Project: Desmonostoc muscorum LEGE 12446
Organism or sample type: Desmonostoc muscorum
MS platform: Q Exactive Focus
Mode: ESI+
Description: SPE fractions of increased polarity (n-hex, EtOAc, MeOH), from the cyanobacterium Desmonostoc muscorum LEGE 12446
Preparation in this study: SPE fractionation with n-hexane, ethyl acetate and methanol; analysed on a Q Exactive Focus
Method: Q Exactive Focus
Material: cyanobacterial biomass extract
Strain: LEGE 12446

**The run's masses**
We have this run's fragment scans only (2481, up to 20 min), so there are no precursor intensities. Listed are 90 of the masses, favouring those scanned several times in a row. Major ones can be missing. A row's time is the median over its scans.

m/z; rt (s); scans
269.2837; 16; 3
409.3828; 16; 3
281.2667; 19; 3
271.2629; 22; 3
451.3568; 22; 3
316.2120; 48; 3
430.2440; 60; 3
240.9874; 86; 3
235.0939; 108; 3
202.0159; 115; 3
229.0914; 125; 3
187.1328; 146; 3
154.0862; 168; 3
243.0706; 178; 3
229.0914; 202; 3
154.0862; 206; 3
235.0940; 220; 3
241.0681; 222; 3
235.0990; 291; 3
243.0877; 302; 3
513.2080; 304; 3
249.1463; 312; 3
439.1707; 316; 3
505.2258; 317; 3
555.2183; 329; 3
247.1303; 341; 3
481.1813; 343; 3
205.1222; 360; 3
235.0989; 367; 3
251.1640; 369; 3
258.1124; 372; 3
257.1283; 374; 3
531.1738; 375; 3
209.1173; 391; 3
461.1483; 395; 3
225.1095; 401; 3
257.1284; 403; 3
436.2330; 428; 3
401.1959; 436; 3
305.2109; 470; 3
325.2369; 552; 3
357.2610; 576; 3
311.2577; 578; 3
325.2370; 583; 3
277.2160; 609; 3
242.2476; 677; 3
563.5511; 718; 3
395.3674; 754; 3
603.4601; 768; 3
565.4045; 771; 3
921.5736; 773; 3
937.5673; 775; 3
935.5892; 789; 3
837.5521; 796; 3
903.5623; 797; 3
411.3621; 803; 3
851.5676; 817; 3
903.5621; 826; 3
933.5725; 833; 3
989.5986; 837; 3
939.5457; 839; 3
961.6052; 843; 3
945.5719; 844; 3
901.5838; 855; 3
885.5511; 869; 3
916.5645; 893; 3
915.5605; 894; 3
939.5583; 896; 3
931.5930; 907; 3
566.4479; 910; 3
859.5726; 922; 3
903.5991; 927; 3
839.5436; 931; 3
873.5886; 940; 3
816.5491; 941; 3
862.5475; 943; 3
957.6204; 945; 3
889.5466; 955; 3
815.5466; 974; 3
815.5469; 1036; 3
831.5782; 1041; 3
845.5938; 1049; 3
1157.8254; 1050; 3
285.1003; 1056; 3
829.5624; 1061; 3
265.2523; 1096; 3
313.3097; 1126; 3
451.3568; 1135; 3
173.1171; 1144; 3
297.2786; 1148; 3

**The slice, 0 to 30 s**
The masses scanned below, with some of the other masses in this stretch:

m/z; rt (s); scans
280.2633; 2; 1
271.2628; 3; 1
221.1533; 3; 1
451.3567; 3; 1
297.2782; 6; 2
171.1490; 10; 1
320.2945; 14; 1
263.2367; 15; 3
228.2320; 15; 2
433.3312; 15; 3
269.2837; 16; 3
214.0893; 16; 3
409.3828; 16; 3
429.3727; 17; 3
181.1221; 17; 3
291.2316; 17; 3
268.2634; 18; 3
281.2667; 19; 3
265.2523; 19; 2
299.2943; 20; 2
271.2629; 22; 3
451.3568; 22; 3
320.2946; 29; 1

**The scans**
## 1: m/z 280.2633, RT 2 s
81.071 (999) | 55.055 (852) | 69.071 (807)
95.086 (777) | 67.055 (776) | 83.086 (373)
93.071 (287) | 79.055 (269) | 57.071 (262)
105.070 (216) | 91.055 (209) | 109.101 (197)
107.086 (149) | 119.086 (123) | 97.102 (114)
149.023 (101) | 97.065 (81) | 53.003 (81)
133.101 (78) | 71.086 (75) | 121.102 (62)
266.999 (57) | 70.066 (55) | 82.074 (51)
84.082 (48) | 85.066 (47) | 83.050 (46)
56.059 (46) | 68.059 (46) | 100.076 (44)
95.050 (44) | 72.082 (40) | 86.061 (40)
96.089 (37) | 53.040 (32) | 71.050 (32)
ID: The ion is C18H34NO+. (p = 1.00) Class: Fatty Acyls.

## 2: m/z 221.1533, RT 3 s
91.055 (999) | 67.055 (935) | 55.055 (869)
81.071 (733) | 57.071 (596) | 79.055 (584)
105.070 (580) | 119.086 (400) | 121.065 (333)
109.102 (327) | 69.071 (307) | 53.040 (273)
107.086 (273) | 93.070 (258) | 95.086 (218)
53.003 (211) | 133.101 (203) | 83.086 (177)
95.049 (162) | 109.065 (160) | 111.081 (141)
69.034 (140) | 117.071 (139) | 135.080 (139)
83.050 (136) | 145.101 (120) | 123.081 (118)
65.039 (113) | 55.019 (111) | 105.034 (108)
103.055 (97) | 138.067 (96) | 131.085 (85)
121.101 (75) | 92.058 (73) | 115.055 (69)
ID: Likely formula C14H20O2 ([M+H]+, ion C14H21O2+). (p = 0.94)

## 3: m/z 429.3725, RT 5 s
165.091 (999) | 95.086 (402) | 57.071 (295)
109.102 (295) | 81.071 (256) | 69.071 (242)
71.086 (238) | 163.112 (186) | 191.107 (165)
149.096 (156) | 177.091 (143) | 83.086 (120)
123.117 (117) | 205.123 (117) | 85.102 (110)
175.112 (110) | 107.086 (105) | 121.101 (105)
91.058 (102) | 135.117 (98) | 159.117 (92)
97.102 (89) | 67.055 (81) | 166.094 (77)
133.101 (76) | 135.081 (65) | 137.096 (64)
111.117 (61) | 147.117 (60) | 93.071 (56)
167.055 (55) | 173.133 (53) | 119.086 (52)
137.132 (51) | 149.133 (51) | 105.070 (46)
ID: Best ion formula, uncertain: C29H49O2+. (p = 0.60). Class: Prenol lipids.
Ranked candidates:
  Cc1c(C)c2c(c(C)c1O)C=CC(C)(CCCC(C)CCCC(C)CCCC(C)C)O2 as [M+H]+: 0.20
  Tocopherylquinone, CC1=C(C)C(=O)C(CCC(C)(O)CCCC(C)CCCC(C)CCCC(C)C)=C(C)C1=O as [M+H-H2O]+: 0.06
  Cc1c(C)c2c(c(C)c1O)CCC(C)(CCCC(C)CCCC(C)CCCC(C)(C)O)O2 as [M+H-H2O]+: 0.04
  other: 0.70

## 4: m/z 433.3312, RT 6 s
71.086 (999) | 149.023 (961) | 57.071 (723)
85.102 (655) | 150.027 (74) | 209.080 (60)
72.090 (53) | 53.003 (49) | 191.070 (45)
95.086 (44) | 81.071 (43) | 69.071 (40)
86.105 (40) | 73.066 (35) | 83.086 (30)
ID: Peaks explained: 149.023 C8H5O3+, 95.086 C7H11+, 85.102 C6H13+, 71.086 C5H11+, 57.071 C4H9+, 53.003 C3HO+. Likely formula C27H44O4 ([M+H]+, ion C27H45O4+). (p = 0.90). Class: Benzene and substituted derivatives.
Ranked candidates for C27H44O4 [M+H]+:
  CC(C)CCCCCCCOC(=O)c1ccccc1C(=O)OCCCCCCC(C)C: 0.14
  2-O-decyl 1-O-nonyl benzene-1,2-dicarboxylate, CCCCCCCCCCOC(=O)c1ccccc1C(=O)OCCCCCCCCC: 0.09
  other: 0.77

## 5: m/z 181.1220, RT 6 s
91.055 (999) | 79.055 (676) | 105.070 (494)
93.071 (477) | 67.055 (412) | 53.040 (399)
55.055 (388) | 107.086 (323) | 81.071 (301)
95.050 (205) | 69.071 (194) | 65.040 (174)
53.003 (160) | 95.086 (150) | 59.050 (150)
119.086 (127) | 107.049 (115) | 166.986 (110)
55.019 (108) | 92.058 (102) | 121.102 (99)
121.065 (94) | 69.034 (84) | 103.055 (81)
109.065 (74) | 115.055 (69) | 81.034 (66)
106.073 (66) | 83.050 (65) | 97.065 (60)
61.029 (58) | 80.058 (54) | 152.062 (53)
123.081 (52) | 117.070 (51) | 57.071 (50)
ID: Assigned product ions: 105.070 C8H9+, 93.071 C7H9+, 91.055 C7H7+, 79.055 C6H7+, 67.055 C5H7+, 53.040 C4H5+. Likely formula C11H16O2 ([M+H]+, ion C11H17O2+). (p = 0.99).
Ranked candidates for C11H16O2 [M+H]+:
  Dihydroactinidiolide, CC1(C)CCCC2(C)OC(=O)C=C12: 0.13
  5-methyl-6-[(1E,3E)-penta-1,3-dienyl]oxan-2-one, CC=CC=CC1OC(=O)CCC1C: 0.06
  C=C(C)C1CC(=O)C2(C)OC2(C)C1: 0.05
  6,6,8-trimethyl-2-oxabicyclo[3.3.1]non-7-en-3-one, CC1=CC(C)(C)C2CC(=O)OC1C2: 0.03
  other: 0.73

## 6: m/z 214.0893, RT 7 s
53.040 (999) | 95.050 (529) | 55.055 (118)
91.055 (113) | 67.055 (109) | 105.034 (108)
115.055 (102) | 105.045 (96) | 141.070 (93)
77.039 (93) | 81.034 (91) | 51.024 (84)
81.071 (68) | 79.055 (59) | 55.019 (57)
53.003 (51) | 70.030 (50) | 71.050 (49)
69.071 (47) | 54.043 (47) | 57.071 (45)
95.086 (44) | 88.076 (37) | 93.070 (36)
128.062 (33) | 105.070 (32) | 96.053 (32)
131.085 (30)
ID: The ion is C10H16NO2S+. (p = 0.98)

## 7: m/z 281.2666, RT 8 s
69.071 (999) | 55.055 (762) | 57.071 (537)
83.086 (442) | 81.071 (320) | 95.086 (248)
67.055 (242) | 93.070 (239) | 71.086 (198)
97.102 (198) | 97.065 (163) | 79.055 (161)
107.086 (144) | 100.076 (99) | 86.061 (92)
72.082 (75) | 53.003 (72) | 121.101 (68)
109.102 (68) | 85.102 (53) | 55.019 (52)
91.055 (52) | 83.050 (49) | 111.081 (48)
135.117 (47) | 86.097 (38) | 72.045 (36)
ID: Best ion formula, uncertain: C18H34NO+. What was isolated is the M+1 isotope of that ion. (p = 0.89)

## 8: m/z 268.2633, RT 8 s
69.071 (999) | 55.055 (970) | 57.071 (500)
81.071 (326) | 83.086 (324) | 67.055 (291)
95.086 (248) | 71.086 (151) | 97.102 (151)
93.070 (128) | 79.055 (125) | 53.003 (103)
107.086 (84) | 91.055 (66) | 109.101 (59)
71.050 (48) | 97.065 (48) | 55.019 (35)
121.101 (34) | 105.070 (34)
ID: Best ion formula, uncertain: C17H34NO+. The call may need more than this one scan. (p = 0.68)

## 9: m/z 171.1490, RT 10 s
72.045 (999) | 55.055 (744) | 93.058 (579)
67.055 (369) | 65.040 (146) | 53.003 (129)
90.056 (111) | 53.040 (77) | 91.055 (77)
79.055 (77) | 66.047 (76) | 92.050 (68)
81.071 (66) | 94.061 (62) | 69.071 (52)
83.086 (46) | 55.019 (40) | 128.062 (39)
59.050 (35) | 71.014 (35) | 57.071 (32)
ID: Likely formula C9H18N2O ([M+H]+, ion C9H19N2O+). This scan alone may not settle the call. (p = 0.90).
Ranked candidates for C9H18N2O [M+H]+:
  3-Cyclohexyl-1,1-dimethylurea, CN(C)C(=O)NC1CCCCC1: 0.44
  other: 0.56

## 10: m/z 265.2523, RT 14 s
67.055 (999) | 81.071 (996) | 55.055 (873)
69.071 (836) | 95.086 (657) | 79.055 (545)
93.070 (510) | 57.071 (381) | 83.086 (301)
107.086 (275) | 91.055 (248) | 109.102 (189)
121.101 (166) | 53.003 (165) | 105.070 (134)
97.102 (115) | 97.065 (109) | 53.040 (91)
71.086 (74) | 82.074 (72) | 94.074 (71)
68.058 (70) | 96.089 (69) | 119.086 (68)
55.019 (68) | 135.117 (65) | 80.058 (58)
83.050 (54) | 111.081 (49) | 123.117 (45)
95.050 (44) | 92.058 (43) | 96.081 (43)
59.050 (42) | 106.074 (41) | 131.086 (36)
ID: The ion is C18H33O+. (p = 1.00)

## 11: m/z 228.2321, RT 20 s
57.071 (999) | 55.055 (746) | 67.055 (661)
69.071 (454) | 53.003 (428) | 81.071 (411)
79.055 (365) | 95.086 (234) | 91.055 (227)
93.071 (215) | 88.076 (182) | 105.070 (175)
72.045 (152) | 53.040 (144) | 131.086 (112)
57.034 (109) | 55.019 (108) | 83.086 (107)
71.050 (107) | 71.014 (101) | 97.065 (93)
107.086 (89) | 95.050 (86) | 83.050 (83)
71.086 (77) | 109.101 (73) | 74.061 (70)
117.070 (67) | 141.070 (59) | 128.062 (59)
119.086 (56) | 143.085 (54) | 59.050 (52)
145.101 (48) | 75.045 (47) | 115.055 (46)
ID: Tentatively Tetradecanamide, CCCCCCCCCCCCCC(N)=O or a related isomer (C14H29NO, [M+H]+). (p = 0.52).
Ranked candidates for C14H29NO [M+H]+:
  Tetradecanamide, CCCCCCCCCCCCCC(N)=O: 0.23
  other: 0.77

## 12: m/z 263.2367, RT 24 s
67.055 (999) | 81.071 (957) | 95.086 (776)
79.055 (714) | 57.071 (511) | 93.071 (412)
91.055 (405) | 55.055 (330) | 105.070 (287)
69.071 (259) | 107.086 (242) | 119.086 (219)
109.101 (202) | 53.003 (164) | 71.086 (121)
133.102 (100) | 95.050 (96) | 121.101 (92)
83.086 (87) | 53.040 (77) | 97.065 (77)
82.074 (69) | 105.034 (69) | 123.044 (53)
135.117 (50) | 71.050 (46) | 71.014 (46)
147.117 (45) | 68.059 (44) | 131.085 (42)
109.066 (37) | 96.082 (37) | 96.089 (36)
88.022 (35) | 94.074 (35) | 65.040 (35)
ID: Likely formula C18H30O ([M+H]+, ion C18H31O+). (p = 0.83) Class: Fatty Acyls.

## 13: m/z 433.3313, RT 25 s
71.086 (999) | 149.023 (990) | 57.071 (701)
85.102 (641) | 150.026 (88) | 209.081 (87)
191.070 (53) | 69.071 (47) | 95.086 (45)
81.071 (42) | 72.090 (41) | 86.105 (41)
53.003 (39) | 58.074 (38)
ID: Peaks explained: 149.023 C8H5O3+, 71.086 C5H11+, 57.071 C4H9+. Likely formula C27H44O4 ([M+H]+, ion C27H45O4+). (p = 0.90). Class: Benzene and substituted derivatives.
Ranked candidates for C27H44O4 [M+H]+:
  CC(C)CCCCCCCOC(=O)c1ccccc1C(=O)OCCCCCCC(C)C: 0.14
  2-O-decyl 1-O-nonyl benzene-1,2-dicarboxylate, CCCCCCCCCCOC(=O)c1ccccc1C(=O)OCCCCCCCCC: 0.09
  other: 0.77

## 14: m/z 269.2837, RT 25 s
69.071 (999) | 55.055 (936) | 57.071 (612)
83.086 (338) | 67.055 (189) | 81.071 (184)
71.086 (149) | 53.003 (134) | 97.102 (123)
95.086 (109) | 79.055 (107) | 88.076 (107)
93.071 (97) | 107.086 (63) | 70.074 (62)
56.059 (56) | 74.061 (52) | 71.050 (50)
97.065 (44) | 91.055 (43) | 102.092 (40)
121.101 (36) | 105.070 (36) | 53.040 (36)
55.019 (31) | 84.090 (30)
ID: A weak lead: FOH 18:1, C18H36O, [M+H]+. (p = 0.55)

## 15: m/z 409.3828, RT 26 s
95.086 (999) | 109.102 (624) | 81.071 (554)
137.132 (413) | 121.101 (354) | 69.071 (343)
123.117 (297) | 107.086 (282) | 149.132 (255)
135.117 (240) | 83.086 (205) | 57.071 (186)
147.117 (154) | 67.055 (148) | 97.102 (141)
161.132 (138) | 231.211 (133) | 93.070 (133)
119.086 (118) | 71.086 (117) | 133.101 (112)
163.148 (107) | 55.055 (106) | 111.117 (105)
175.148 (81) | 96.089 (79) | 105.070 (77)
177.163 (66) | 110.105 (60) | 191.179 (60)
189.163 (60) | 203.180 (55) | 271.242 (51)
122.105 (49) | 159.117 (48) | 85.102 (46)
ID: The ion is C30H49+. (p = 1.00)

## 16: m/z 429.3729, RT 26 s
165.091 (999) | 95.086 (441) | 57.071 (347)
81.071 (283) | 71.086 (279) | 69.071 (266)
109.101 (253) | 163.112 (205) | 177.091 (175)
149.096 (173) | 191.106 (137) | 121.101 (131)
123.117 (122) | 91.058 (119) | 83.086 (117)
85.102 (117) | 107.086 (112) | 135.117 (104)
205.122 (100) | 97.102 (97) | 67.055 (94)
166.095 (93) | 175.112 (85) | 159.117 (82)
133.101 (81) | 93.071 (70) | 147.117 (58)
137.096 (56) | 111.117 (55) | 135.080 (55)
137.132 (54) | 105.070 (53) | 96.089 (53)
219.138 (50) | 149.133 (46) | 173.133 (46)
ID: Best ion formula, uncertain: C29H49O2+. (p = 0.60). Class: Prenol lipids.
Ranked candidates:
  Cc1c(C)c2c(c(C)c1O)C=CC(C)(CCCC(C)CCCC(C)CCCC(C)C)O2 as [M+H]+: 0.20
  Tocopherylquinone, CC1=C(C)C(=O)C(CCC(C)(O)CCCC(C)CCCC(C)CCCC(C)C)=C(C)C1=O as [M+H-H2O]+: 0.06
  Cc1c(C)c2c(c(C)c1O)CCC(C)(CCCC(C)CCCC(C)CCCC(C)(C)O)O2 as [M+H-H2O]+: 0.04
  other: 0.70

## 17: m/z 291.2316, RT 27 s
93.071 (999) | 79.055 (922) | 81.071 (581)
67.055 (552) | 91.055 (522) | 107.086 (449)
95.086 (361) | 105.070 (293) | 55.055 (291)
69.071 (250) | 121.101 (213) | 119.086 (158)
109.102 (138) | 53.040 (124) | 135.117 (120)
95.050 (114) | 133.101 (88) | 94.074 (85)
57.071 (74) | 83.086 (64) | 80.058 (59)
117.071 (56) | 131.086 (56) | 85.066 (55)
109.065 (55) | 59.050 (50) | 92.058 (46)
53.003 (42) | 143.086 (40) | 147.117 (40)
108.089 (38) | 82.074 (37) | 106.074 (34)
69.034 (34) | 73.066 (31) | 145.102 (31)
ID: Assigned product ions: 93.071 C7H9+, 79.055 C6H7+. The ion is C19H31O2+. (p = 1.00) Class: Fatty Acyls.

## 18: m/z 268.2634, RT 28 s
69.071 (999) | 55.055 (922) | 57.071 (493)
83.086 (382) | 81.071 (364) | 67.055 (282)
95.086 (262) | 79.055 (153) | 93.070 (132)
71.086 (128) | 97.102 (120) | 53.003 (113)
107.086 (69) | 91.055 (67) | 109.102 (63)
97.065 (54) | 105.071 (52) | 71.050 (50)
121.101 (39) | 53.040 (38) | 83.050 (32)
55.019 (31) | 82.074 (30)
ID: Best ion formula, uncertain: C17H34NO+. The call may need more than this one scan. (p = 0.66)

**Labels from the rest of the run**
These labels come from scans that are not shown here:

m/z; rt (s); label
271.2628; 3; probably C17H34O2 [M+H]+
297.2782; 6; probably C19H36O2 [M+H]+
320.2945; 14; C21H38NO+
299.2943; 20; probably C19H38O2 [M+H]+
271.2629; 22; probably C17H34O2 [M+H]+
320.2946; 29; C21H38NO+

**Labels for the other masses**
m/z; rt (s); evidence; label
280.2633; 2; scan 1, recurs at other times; C18H34NO+ (perhaps background, or a peak's tail)
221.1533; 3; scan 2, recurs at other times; probably C14H20O2 [M+H]+ (perhaps background, or a peak's tail)
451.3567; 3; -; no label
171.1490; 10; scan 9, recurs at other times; probably C9H18N2O [M+H]+ (perhaps background, or a peak's tail)
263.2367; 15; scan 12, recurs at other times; probably C18H30O [M+H]+ (perhaps background, or a peak's tail)
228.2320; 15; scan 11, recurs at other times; tentatively Tetradecanamide or an isomer, C14H29NO [M+H]+, usually a lab contaminant (perhaps background, or a peak's tail)
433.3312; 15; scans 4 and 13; probably C27H44O4 [M+H]+
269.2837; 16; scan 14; tentatively FOH 18:1, C18H36O [M+H]+
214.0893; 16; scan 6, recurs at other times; C10H16NO2S+ (perhaps background, or a peak's tail)
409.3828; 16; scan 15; C30H49+
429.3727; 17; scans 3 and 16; tentatively C29H49O2+
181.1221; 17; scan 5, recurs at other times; probably C11H16O2 [M+H]+ (perhaps background, or a peak's tail)
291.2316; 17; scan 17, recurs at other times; C19H31O2+ (perhaps background, or a peak's tail)
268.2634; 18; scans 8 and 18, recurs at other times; tentatively C17H34NO+ (perhaps background, or a peak's tail)
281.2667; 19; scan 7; perhaps an isotope peak of C18H34NO+
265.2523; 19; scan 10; C18H33O+
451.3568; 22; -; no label